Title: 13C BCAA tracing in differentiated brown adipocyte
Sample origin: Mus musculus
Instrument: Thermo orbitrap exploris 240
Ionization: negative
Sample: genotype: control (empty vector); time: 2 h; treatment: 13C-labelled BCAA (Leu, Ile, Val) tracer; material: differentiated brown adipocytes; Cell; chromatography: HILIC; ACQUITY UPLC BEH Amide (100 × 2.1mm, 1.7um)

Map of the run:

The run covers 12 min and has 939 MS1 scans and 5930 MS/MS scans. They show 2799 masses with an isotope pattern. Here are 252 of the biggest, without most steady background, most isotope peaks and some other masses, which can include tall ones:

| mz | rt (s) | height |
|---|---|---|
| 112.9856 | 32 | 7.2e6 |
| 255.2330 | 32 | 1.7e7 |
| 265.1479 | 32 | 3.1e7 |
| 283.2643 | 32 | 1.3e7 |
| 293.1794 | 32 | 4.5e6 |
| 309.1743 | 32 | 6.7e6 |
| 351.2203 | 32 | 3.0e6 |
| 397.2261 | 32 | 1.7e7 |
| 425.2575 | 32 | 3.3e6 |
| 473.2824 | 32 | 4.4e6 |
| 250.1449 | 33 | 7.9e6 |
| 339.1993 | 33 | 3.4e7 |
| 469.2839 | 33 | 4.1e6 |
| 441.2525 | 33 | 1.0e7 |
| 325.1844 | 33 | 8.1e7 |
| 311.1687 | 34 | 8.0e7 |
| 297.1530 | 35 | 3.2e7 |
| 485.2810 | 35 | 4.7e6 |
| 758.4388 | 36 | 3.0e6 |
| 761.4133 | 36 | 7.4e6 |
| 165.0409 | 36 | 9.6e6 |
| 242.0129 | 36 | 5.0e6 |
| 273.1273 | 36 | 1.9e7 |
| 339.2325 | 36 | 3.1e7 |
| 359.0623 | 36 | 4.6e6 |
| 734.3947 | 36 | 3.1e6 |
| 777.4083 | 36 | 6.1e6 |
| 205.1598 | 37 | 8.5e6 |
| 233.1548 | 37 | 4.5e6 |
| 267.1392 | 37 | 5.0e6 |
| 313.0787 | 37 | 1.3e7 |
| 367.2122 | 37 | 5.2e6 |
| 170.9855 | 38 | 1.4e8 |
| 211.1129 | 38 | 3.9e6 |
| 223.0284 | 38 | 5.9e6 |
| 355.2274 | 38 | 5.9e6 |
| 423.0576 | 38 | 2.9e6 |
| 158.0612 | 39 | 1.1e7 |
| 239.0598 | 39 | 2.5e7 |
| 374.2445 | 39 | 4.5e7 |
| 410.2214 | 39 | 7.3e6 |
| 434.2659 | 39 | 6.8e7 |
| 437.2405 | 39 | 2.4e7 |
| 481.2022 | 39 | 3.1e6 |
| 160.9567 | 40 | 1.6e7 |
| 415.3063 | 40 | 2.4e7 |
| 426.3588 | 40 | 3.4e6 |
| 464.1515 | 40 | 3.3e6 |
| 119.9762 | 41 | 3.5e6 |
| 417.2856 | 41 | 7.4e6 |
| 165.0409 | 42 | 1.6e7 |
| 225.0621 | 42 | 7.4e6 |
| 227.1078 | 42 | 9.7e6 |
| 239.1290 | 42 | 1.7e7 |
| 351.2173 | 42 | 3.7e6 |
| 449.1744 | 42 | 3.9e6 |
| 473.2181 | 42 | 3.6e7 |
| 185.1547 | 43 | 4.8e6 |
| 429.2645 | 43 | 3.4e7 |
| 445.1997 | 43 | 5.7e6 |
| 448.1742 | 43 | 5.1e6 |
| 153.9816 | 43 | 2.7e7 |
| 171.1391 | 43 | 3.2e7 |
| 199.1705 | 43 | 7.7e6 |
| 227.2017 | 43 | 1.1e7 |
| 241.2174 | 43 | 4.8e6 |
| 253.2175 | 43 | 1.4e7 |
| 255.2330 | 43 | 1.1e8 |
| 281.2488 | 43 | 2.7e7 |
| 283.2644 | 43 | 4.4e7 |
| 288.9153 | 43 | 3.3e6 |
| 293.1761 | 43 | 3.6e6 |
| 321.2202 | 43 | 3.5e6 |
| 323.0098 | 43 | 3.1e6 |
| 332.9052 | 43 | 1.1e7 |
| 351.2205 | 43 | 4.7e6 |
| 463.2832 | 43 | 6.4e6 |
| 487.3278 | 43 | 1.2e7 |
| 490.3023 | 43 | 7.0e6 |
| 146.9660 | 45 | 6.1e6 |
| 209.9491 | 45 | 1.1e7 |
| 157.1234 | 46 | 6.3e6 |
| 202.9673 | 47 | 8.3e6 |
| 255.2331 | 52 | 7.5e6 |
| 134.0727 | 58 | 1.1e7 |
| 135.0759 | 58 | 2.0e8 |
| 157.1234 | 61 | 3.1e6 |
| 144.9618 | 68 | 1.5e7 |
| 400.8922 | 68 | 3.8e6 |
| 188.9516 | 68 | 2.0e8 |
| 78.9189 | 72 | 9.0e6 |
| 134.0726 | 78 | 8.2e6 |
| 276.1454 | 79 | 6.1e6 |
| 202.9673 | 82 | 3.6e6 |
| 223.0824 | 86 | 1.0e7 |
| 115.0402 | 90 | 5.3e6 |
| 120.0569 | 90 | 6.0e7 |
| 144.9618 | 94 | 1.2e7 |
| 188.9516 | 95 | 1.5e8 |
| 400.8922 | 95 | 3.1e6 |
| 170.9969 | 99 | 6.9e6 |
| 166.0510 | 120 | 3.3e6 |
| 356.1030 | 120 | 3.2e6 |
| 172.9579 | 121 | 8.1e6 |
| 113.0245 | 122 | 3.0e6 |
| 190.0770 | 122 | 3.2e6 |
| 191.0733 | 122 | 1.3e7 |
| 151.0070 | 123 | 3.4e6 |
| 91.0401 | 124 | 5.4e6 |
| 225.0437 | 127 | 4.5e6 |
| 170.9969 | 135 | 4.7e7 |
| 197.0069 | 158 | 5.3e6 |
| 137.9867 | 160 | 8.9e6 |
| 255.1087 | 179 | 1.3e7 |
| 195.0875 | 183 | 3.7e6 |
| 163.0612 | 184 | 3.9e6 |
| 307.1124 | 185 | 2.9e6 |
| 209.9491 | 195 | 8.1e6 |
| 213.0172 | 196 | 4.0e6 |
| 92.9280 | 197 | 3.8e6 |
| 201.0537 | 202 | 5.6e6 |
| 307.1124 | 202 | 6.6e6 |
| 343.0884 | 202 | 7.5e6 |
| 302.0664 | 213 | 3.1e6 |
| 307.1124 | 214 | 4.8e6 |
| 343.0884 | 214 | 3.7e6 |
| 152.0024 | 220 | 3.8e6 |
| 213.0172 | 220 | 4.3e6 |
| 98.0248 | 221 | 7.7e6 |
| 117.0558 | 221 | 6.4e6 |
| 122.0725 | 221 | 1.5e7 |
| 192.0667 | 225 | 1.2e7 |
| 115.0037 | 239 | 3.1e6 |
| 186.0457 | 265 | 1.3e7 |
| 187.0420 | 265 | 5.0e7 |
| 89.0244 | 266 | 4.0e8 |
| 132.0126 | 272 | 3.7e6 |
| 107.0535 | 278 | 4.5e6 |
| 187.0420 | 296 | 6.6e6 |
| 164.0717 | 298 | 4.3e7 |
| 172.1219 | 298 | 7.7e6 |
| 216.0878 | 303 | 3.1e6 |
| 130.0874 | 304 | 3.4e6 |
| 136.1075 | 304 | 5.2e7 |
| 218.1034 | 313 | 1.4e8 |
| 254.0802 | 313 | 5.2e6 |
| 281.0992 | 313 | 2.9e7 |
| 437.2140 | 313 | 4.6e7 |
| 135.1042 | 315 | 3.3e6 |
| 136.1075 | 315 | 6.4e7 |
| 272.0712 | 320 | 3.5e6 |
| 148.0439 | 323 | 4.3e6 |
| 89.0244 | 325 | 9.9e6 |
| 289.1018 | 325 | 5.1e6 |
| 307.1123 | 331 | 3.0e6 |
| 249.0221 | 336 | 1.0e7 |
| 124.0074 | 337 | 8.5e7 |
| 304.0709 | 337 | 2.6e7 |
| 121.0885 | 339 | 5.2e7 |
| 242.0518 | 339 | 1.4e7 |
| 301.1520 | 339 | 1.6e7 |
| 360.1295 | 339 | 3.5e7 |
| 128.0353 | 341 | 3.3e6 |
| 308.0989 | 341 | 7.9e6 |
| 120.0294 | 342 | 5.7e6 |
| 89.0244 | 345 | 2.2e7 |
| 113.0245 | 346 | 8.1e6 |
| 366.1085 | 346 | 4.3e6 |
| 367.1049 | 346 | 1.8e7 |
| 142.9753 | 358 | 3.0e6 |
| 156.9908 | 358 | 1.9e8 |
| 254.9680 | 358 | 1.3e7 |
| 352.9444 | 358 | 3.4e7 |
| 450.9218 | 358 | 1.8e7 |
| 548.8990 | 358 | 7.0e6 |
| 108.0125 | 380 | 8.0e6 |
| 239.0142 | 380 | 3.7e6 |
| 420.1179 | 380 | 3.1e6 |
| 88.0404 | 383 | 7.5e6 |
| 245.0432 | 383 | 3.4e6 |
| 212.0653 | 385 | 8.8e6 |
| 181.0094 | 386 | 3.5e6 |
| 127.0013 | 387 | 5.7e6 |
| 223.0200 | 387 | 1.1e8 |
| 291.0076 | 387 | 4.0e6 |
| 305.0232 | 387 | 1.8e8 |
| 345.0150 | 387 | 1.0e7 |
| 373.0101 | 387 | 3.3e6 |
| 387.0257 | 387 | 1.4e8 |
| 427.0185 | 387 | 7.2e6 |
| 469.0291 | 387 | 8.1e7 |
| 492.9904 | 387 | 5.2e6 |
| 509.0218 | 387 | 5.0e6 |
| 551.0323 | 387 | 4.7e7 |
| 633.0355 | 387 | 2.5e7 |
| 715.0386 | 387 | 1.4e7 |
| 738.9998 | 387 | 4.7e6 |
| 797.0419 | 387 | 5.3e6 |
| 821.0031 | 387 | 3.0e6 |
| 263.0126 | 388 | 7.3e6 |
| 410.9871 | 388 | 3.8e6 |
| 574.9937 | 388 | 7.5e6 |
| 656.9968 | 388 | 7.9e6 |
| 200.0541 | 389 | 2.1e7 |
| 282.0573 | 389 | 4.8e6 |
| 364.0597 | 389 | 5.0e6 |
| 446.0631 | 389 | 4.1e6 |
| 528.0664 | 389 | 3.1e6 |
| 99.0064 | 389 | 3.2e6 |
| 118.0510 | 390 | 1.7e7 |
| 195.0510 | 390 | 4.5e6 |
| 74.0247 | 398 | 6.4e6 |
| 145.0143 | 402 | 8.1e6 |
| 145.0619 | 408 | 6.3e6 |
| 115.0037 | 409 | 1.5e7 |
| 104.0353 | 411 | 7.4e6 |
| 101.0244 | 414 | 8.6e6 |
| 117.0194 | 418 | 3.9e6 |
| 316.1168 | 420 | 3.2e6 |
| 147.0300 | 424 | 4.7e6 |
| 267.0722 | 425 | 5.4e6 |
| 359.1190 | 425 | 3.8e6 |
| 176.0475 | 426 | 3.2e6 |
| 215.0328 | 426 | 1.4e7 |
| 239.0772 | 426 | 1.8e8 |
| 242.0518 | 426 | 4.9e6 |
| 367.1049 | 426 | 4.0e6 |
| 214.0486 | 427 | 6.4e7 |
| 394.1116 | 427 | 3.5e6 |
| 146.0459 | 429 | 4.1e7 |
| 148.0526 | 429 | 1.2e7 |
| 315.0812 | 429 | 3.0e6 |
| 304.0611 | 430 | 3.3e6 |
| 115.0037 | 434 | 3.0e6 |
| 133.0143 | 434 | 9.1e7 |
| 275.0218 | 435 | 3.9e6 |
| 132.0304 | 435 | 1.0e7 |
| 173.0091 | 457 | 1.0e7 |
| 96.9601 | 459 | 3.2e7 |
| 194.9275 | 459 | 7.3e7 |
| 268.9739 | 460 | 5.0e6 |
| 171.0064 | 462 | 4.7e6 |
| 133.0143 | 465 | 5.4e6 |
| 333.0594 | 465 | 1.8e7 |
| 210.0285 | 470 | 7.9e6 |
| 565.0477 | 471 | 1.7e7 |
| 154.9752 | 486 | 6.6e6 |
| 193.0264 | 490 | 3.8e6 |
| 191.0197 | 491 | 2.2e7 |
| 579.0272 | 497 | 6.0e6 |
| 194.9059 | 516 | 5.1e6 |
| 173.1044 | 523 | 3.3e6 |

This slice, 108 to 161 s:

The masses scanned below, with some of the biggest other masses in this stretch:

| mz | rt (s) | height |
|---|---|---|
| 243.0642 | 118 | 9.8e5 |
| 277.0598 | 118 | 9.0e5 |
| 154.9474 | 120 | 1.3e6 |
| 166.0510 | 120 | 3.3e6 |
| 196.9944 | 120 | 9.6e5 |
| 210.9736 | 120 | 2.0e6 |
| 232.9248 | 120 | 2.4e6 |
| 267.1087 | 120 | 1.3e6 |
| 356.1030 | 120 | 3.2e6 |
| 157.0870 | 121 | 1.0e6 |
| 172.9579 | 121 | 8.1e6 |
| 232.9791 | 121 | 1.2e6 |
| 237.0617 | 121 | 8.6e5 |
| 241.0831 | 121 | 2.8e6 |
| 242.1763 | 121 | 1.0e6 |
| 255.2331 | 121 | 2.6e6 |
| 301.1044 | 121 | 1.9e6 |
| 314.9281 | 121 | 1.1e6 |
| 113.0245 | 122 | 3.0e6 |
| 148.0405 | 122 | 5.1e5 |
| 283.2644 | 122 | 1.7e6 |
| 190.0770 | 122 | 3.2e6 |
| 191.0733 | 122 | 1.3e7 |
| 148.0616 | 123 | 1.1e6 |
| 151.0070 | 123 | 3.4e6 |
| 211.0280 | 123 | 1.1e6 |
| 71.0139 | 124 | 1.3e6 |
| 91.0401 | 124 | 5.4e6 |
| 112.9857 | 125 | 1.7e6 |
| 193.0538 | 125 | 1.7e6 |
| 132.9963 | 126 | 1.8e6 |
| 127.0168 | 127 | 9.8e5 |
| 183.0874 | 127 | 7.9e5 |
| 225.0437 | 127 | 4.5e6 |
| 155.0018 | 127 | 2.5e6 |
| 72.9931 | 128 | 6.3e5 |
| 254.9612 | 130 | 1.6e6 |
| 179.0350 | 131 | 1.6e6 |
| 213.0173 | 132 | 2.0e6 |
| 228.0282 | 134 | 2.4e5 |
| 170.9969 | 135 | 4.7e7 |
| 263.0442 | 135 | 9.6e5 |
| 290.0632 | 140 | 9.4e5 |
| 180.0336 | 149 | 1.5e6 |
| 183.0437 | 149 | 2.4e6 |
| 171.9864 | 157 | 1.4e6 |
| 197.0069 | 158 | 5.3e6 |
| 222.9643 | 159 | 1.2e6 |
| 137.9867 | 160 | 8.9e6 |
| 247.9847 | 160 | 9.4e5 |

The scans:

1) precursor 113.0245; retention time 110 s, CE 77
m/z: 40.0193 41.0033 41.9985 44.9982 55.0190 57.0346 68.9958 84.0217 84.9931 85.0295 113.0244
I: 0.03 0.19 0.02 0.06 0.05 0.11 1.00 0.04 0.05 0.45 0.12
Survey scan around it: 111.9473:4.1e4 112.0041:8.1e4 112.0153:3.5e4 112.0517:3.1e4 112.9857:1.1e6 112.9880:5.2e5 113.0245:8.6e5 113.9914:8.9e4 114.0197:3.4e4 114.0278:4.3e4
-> Likely formula C5H6O3 ([M-H]-, ion C5H5O3-). Much of the strong signal is not assigned to this ion. The spectrum may be mixed.

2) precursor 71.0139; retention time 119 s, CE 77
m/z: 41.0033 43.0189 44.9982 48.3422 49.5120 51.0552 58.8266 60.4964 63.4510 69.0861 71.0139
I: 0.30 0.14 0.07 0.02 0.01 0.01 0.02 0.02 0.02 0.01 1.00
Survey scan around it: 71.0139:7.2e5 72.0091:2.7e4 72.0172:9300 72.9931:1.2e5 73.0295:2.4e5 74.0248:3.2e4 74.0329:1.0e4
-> Likely formula C3H4O2 ([M-H]-, ion C3H3O2-). Confidence 0.95.
Possible structures for C3H4O2 [M-H]- (probability): 36% Acrylic acid, C=CC(=O)O; 64% other
Fragment ions: 71.0139 C3H3O2- precursor; 44.9982 CHO2- (C2H2 lost); 43.0189 C2H3O- (CO lost); 41.0033 C2HO- (CH2O lost)

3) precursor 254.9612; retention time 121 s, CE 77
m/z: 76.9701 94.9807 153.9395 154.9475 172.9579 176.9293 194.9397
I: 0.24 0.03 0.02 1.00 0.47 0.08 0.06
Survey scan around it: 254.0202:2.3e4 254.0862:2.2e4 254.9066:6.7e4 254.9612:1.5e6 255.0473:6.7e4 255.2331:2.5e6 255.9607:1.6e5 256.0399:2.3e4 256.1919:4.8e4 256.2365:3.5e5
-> Likely inorganic or metal-containing ion. Confidence 0.80. The spectrum may be mixed.

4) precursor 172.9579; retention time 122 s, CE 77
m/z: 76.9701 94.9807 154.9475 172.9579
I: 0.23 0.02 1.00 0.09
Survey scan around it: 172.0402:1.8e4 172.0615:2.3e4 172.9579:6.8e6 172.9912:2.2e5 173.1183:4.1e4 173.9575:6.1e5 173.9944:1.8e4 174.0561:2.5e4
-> Likely inorganic or metal-containing ion. Confidence 0.80.

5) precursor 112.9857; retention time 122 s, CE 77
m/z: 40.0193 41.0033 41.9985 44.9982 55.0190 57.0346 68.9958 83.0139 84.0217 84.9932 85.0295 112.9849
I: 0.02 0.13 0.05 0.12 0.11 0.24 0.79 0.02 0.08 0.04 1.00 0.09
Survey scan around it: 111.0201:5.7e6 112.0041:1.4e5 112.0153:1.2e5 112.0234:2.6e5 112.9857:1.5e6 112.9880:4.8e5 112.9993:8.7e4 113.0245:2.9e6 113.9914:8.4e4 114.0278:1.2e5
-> Likely formula C2HF3O2 ([M-H]-, ion C2F3O2-). Much of the strong signal is not assigned to this ion. The spectrum may be mixed.

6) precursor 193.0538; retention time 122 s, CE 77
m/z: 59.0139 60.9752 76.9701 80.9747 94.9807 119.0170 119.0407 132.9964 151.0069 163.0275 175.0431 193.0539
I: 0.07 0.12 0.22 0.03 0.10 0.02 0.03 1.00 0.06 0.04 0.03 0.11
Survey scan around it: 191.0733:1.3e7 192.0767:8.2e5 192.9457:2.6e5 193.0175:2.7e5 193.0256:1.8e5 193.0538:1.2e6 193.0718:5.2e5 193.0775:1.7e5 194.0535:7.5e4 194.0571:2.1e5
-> Candidate ion formulas, none certain: C7H13O4S-, score 0.92. Top candidate: [M-H]- of C7H14O4S. Under C7H13O4S-: assigned ions: 151.0069 C4H7O4S-, 132.9964 C4H5O3S-, 94.9807 CH3O3S-, 76.9701 CHO2S-, 60.9752 CHOS-, 59.0139 C2H3O2-. The spectrum may be mixed.

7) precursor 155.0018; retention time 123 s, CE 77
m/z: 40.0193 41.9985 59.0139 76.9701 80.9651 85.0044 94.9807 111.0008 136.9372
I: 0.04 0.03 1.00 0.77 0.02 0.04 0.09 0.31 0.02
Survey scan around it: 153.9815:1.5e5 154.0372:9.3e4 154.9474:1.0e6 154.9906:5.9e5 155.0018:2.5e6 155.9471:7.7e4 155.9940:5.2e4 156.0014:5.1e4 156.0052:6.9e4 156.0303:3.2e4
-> [M+CH3COO]- of CH4O3S; best candidate, uncertain: Methanesulfonic acid, CS(=O)(=O)O. Another ion of the same compound would help confirm this. Confidence 0.66.
Fragment ions: 94.9807 CH3O3S- (C2H4O2 lost); 76.9701 CHO2S- (C2H6O3 lost); 59.0139 C2H3O2- (CH4O3S lost)

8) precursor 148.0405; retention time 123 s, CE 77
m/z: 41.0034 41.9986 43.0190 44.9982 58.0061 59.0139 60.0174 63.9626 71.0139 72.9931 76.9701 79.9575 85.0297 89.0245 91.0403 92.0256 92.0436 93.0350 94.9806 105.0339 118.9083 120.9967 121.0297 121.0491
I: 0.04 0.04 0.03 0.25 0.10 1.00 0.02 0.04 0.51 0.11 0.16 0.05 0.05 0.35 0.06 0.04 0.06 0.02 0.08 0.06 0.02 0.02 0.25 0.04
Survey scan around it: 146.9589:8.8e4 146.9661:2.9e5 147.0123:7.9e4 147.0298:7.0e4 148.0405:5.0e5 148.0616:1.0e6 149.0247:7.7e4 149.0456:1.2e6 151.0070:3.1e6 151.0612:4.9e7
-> No annotation. The spectrum may be mixed.

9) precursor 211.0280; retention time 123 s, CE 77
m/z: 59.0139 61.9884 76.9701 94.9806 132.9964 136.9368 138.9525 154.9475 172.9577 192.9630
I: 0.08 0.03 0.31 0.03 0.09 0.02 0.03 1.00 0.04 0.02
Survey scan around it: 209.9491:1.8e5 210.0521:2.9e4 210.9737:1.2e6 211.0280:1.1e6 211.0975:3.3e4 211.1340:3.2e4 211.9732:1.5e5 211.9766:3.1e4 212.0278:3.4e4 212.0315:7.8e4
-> Likely inorganic or metal-containing ion. Confidence 0.80. The spectrum may be mixed.

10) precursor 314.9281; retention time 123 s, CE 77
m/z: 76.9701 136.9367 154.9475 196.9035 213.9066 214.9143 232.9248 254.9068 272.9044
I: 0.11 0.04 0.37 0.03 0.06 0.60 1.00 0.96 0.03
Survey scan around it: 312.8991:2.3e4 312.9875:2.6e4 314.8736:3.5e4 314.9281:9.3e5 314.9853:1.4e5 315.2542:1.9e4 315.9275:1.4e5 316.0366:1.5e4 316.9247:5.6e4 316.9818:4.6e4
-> Likely inorganic or metal-containing ion. Confidence 0.80.

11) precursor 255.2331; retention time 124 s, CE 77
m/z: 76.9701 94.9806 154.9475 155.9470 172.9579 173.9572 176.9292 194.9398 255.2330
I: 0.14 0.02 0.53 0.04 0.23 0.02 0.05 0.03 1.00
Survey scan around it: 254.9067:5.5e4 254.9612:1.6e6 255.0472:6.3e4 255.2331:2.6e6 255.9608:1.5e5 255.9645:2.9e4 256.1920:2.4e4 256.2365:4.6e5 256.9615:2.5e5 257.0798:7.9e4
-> The ion is C16H31O2-.

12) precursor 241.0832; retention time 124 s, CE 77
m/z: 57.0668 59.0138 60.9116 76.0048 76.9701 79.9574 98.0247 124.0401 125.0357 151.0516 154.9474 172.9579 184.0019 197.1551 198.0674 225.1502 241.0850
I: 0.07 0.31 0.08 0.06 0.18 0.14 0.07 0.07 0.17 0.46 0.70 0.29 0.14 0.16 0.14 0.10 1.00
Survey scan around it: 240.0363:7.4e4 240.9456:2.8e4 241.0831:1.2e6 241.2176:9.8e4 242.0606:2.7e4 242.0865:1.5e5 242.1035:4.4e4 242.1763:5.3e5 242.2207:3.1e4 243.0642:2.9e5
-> The ion is C10H13N2O5-.

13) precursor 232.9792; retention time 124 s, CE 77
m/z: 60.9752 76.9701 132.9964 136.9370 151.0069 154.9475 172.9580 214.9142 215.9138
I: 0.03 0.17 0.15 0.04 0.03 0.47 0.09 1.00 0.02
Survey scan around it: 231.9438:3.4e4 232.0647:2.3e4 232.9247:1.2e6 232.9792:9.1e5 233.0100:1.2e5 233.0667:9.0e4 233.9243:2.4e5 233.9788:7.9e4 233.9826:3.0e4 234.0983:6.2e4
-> Likely inorganic or metal-containing ion. Confidence 0.80. The spectrum may be mixed.

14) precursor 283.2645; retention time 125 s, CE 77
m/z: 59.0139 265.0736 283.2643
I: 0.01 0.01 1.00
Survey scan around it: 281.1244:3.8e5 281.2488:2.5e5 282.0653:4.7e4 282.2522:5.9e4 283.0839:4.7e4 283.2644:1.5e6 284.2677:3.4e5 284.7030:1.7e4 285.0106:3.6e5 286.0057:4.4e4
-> Likely formula C18H36O2 ([M-H]-, ion C18H35O2-). This scan alone may not settle the call. Confidence 0.92.
Fragment ions: 283.2643 C18H35O2- precursor; 59.0139 C2H3O2-

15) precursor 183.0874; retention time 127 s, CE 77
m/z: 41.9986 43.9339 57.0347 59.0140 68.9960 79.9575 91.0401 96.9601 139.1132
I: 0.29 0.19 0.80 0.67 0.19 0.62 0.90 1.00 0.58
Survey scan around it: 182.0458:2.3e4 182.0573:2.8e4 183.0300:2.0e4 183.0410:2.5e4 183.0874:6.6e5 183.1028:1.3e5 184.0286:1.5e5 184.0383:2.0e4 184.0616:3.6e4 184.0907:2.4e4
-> Ion formula probably C6H15O6-.

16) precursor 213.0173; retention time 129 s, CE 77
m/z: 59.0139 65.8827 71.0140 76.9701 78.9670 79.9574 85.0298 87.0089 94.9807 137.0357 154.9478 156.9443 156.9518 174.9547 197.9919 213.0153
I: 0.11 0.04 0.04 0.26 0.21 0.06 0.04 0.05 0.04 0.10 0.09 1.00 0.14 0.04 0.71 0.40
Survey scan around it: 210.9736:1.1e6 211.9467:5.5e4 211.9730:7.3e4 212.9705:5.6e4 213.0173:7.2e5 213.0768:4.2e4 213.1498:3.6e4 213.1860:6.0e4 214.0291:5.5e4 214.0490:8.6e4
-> Likely inorganic or metal-containing ion. Confidence 0.80.

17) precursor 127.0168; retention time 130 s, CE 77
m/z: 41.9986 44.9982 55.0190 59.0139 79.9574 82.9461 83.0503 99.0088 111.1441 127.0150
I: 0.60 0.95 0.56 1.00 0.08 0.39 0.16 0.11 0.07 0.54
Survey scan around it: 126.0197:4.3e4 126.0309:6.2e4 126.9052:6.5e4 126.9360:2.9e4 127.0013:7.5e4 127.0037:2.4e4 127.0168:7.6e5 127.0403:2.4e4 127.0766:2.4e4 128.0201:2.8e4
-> [M+Cl]- of C3H8O3, probably Glycerol, OCC(O)CO. Confidence 0.75.
Possible structures for C3H8O3 [M+Cl]- (probability): 75% Glycerol, OCC(O)CO; 25% other
Fragment ions: 59.0139 C2H3O2-; 55.0190 C3H3O-; 44.9982 CHO2-

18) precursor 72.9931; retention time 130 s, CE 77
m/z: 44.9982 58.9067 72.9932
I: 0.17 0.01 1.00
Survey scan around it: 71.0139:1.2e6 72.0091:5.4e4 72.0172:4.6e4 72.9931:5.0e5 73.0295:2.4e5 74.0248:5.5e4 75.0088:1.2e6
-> The ion is C2HO3-. This scan alone may not settle the call. Confidence 0.98.
Possible structures for C2H2O3 [M-H]- (probability): 19% glyoxylate, O=CC(=O)O; 81% other
Fragment ions: 72.9932 C2HO3- precursor; 44.9982 CHO2- (CO lost)

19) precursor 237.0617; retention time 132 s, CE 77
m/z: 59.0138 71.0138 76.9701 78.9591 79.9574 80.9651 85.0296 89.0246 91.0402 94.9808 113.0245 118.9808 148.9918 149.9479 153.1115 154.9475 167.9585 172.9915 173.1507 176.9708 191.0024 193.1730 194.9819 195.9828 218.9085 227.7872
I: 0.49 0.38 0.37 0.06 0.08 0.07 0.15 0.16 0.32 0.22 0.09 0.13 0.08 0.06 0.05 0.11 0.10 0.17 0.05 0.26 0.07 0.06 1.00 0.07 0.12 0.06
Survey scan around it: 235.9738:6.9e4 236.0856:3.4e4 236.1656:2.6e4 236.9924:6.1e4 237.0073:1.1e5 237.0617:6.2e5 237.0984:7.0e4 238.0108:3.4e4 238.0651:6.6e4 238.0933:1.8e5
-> Ion formula probably C8H13O8-. Much of the strong signal is not assigned to this ion.

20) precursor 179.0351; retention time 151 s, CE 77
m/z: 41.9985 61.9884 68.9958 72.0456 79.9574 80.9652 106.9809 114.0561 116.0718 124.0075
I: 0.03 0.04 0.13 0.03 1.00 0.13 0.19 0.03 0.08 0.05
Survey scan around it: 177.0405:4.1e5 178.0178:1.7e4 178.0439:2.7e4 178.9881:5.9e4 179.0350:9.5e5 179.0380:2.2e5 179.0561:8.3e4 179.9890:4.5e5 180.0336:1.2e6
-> The ion is C9H7O4-. This scan alone may not settle the call. Much of the strong signal is not assigned to this ion.

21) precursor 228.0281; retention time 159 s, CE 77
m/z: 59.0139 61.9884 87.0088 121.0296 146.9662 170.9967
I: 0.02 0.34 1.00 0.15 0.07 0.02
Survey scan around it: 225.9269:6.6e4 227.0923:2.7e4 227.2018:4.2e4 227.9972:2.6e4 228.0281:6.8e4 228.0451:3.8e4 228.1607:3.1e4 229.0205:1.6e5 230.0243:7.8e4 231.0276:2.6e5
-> Candidate ion formulas, none certain: C5H11NO7P-, score 0.56. Precursor loses C2H8NO4P to 87.0088. Small ions: 87.0088 C3H3O3-. The spectrum may be mixed.

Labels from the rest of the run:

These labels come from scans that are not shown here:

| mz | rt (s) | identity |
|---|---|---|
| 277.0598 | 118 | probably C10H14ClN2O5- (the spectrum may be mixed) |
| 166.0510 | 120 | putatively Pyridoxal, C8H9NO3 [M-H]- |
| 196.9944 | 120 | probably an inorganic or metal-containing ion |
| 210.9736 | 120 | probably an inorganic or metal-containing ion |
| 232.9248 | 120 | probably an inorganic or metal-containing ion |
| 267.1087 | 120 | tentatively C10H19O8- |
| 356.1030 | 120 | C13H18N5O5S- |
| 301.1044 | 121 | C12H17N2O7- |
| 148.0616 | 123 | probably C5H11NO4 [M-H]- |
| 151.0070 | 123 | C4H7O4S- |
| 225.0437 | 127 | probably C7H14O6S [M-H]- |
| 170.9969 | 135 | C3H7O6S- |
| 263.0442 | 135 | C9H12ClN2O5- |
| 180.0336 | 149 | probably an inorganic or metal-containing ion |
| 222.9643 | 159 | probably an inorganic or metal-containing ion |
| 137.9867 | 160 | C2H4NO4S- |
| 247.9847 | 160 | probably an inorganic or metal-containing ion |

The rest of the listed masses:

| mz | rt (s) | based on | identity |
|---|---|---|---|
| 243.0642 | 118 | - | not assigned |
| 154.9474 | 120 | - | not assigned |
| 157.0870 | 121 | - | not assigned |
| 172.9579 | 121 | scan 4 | probably an inorganic or metal-containing ion |
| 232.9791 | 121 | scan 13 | probably an inorganic or metal-containing ion |
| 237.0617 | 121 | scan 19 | tentatively C8H13O8- (the spectrum may be mixed) |
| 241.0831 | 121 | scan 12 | probably C10H13N2O5- |
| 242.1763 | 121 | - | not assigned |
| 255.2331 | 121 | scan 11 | probably C16H31O2- |
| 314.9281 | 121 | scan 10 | probably an inorganic or metal-containing ion |
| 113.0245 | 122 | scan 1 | probably C5H6O3 [M-H]- (the spectrum may be mixed) |
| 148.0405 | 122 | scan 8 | not assigned |
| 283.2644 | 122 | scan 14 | probably C18H36O2 [M-H]- |
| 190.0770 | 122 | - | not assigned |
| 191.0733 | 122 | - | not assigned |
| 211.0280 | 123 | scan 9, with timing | probably [M+CH3COO]- of the molecule that gives 151.0070 (C4H8O4S) |
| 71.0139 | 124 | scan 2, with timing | C3H3O2-, probably an in-source fragment of the molecule that gives 237.0617 (tentatively C8H13O8-) |
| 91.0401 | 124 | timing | probably [M-H]- of the molecule that gives 127.0168 (likely Glycerol) |
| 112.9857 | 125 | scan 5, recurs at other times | probably C2HF3O2 [M-H]- (the spectrum may be mixed) (perhaps background, or a peak's tail) |
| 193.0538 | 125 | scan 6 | not assigned |
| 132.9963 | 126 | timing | probably [M-H-H2O]- of the molecule that gives 151.0070 (C4H8O4S) |
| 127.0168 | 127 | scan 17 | likely Glycerol, C3H8O3 [M+Cl]- |
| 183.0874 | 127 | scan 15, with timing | probably [2M-H]- of the molecule that gives 127.0168 (likely Glycerol) |
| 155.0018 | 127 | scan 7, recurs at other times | tentatively Methanesulfonic acid, CH4O3S [M+CH3COO]-, usually a lab contaminant (perhaps background, or a peak's tail) |
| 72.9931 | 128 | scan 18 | probably C2HO3- |
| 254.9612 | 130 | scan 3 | probably an inorganic or metal-containing ion |
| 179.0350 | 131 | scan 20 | probably C9H7O4- (the spectrum may be mixed) |
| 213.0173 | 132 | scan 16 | probably an inorganic or metal-containing ion |
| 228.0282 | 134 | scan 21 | not assigned |
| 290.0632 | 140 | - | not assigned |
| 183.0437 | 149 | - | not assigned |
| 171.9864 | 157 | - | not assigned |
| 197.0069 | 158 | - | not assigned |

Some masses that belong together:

- At 123 s, 3 masses probably come from one molecule, C4H8O4S: 151.0070 [M-H]-, 211.0280 [M+CH3COO]- and 132.9963 [M-H-H2O]-.
- At 127 s, 3 masses probably come from one molecule, likely Glycerol (C3H8O3): 127.0168 [M+Cl]-, 91.0401 [M-H]- and 183.0874 [2M-H]-.